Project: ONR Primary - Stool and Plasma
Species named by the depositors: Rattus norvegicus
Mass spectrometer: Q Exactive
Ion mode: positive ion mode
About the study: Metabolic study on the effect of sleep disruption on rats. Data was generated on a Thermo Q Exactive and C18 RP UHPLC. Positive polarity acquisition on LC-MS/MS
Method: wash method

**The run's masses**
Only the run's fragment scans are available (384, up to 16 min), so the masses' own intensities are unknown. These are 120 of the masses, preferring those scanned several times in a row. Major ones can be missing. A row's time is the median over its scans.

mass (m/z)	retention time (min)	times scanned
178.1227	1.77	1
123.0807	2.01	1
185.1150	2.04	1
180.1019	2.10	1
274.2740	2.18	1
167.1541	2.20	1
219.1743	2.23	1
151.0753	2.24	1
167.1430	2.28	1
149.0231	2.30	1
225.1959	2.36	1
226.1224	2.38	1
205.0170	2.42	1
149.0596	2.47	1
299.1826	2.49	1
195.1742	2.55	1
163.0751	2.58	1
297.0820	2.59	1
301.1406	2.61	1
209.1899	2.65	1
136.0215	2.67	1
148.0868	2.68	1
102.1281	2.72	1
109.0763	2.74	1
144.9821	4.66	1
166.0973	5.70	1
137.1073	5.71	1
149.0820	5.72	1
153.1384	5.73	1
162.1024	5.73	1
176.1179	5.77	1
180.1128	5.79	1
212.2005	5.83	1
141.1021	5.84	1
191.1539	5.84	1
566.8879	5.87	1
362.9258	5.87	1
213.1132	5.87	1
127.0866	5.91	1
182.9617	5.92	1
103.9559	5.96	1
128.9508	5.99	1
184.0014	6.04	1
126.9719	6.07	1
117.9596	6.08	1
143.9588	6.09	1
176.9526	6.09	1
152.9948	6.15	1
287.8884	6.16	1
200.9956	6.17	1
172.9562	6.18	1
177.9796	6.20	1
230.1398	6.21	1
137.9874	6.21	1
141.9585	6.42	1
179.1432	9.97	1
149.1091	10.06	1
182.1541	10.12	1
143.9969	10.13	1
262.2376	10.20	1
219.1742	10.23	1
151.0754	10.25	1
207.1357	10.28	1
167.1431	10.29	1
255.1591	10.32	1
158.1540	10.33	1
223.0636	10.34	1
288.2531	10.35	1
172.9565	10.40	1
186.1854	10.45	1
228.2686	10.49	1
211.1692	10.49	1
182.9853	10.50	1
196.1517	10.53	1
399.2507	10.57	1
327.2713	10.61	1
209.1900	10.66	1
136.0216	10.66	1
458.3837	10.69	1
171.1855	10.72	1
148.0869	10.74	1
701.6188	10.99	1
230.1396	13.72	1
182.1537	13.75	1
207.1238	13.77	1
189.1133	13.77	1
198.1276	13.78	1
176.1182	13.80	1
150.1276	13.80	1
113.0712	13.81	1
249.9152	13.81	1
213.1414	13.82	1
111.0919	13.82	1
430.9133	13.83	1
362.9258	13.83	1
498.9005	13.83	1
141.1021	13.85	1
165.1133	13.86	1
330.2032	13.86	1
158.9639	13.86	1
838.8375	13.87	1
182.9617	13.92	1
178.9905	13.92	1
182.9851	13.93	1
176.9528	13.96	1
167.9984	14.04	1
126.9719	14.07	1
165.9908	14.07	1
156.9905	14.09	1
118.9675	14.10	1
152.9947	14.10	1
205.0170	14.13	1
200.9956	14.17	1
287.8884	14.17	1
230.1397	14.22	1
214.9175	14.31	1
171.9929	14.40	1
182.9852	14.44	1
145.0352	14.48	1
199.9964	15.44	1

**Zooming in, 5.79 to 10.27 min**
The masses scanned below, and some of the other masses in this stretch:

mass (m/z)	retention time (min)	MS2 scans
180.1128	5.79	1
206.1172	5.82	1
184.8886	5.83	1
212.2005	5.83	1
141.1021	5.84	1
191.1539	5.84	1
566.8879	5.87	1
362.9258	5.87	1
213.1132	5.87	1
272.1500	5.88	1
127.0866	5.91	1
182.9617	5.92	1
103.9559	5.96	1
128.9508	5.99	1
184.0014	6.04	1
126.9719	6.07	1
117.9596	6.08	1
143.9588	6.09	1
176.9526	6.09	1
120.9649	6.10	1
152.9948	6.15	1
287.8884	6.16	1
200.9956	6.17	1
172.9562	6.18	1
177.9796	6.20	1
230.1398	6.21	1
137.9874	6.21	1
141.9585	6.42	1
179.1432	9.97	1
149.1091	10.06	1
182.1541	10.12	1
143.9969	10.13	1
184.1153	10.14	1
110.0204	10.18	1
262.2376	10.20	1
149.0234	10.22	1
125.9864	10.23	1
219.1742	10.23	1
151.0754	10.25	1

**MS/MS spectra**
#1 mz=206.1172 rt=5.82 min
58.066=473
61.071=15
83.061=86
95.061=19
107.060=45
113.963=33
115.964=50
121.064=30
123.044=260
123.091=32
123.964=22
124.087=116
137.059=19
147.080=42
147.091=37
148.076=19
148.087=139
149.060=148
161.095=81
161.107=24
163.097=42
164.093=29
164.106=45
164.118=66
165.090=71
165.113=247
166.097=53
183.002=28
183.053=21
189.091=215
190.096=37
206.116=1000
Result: The ion is C12H16NO2+. Estimated probability 0.99.
Peak formulas, by exact mass: 206.116 = precursor | 189.091 = C12H13O2+ (NH3 lost) | 149.060 = C9H9O2+ (C3H7N lost) | 148.076 = C9H10NO+ (C3H6O lost) | 147.080 = C10H11O+ (C2H5NO lost) | 123.044 = C7H7O2+ (C5H9N lost) | 121.064 = C8H9O+ (C4H7NO lost) | 58.066 = C3H8N+

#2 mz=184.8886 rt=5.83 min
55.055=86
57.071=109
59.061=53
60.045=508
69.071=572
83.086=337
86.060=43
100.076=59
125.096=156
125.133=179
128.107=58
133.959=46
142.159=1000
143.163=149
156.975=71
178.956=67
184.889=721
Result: No confident formula. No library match.

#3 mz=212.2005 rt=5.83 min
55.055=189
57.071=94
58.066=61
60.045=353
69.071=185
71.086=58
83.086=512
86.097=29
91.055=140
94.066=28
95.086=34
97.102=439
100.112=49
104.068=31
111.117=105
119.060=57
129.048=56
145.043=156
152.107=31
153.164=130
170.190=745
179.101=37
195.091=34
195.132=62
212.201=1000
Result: The ion is C13H26NO+. Estimated probability 1.00.
Peak formulas, by exact mass: 212.201 = precursor | 170.190 = C11H24N+ (C2H2O lost) | 153.164 = C11H21+ (C2H5NO lost) | 111.117 = C8H15+ | 100.112 = C6H14N+ | 97.102 = C7H13+ | 95.086 = C7H11+ | 91.055 = C7H7+ | 83.086 = C6H11+ | 71.086 = C5H11+ | 69.071 = C5H9+ | 60.045 = C2H6NO+ | 58.066 = C3H8N+ | 57.071 = C4H9+ | 55.055 = C4H7+

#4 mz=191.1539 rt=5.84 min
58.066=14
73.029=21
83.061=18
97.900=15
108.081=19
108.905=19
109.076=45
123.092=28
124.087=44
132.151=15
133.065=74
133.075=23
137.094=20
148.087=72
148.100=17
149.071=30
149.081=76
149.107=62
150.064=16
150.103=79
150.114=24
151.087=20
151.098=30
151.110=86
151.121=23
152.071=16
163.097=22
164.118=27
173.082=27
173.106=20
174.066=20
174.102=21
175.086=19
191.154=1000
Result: The ion is C12H19N2+. Another ion of the same compound would help confirm this.

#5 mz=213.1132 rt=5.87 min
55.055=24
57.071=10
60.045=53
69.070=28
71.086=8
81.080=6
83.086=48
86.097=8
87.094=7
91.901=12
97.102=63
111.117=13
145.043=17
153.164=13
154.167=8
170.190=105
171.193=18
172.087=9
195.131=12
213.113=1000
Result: Tentative composition C12H13N4+. Another ion of the same compound would help confirm this.

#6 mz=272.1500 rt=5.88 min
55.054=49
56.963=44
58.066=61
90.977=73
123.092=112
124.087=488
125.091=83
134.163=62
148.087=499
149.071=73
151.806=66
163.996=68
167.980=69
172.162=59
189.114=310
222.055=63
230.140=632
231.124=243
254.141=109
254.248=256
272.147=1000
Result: Losses from the precursor: C2H2O to 230.140. No confident formula. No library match.

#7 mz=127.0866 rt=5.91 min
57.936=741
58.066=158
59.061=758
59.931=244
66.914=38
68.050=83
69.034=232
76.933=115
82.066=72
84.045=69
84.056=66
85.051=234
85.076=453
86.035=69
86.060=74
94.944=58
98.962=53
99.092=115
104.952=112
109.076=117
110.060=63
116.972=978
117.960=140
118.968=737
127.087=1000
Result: C6H11N2O+; most likely C6H10N2O as [M+H]+. No structure assigned.

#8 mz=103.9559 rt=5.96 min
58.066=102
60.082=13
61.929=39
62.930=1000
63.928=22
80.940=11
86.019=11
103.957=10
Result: Likely inorganic or metal-containing ion. A better scan would help confirm this. Estimated probability 0.74.

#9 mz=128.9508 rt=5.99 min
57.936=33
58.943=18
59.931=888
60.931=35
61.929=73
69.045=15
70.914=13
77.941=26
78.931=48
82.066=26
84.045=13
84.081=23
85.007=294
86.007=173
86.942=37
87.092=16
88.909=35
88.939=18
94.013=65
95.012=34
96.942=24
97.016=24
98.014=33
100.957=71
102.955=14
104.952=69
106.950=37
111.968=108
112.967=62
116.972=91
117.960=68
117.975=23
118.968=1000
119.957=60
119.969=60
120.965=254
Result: Likely inorganic or metal-containing ion. Estimated probability 0.80.

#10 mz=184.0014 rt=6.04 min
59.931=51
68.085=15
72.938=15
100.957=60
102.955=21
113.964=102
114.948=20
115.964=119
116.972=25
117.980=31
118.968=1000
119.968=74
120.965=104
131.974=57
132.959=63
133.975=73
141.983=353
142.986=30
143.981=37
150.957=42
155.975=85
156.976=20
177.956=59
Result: Likely inorganic or metal-containing ion. Estimated probability 0.80.

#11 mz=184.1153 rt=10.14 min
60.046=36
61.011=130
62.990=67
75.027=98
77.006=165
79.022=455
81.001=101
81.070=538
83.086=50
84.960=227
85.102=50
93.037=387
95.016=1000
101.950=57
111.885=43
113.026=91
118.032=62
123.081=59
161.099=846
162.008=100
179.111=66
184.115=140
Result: No confident formula. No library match.

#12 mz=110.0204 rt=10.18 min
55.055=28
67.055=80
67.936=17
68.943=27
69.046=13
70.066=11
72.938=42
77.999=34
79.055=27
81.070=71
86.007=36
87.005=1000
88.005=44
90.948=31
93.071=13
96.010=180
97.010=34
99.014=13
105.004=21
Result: No confident formula. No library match.

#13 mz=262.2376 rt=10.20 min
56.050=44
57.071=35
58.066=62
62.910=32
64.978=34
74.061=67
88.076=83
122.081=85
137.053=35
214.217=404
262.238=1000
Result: Tentatively N,N-bis(2-hydroxyethyl)decan-1-amine oxide, CCCCCCCCCC[N+]([O-])(CCO)CCO or a related isomer (C14H31NO3, [M+H]+). Estimated probability 0.51.
Peak formulas, by exact mass: 262.238 = precursor | 214.217 = C13H28NO+ (CH4O2 lost) | 122.081 = C4H12NO3+ | 88.076 = C4H10NO+ | 74.061 = C3H8NO+ | 58.066 = C3H8N+ | 57.071 = C4H9+ | 56.050 = C3H6N+
Possible structures for C14H31NO3 [M+H]+ (probability): N,N-bis(2-hydroxyethyl)decan-1-amine oxide, CCCCCCCCCC[N+]([O-])(CCO)CCO 0.41 | something else 0.59

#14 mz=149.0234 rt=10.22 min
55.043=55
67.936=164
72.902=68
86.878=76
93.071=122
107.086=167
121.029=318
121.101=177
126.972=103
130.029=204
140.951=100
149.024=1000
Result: Tentative composition C8H5O3+.

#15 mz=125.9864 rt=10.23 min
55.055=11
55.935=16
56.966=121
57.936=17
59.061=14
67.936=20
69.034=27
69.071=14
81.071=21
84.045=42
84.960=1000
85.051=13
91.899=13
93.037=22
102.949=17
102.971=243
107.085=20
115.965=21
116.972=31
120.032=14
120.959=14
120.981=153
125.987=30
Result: Reads as calcium adduct ion (CaC3H4NO2+). Estimated probability 0.65.

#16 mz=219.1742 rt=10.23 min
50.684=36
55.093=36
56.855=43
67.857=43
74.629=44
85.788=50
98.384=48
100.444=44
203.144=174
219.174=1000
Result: The ion is C15H23O+. A better scan would help confirm this.

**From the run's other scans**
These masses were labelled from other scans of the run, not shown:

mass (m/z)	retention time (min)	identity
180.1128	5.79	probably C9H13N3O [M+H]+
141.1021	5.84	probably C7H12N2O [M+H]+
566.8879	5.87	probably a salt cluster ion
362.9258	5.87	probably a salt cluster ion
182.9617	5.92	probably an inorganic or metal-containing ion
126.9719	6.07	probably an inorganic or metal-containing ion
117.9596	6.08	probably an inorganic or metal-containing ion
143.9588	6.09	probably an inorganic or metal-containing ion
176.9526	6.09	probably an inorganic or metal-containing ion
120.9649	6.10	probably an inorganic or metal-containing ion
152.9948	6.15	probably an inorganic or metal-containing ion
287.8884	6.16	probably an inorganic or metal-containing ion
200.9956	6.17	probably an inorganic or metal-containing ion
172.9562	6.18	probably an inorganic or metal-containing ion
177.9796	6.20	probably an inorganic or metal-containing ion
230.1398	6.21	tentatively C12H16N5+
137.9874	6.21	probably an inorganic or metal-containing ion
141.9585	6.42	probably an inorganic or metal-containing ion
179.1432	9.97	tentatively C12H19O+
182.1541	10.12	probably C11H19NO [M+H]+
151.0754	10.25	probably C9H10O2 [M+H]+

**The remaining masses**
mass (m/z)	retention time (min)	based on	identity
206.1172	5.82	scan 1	C12H16NO2+
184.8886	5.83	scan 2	unlabelled
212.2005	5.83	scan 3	C13H26NO+
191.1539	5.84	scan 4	probably C12H19N2+
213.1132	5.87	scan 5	tentatively C12H13N4+
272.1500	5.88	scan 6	unlabelled
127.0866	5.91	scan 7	probably C6H10N2O [M+H]+
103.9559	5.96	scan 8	probably an inorganic or metal-containing ion
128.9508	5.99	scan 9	probably an inorganic or metal-containing ion
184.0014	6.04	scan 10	probably an inorganic or metal-containing ion
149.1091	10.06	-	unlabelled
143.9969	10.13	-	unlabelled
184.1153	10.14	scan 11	unlabelled
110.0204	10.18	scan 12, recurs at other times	unlabelled (perhaps background, or a peak's tail)
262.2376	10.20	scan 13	tentatively N,N-bis(2-hydroxyethyl)decan-1-amine oxide or an isomer, C14H31NO3 [M+H]+, usually a lab contaminant
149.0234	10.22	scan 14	tentatively C8H5O3+
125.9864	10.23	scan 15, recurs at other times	probably a calcium adduct ion (perhaps background, or a peak's tail)
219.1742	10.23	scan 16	probably C15H23O+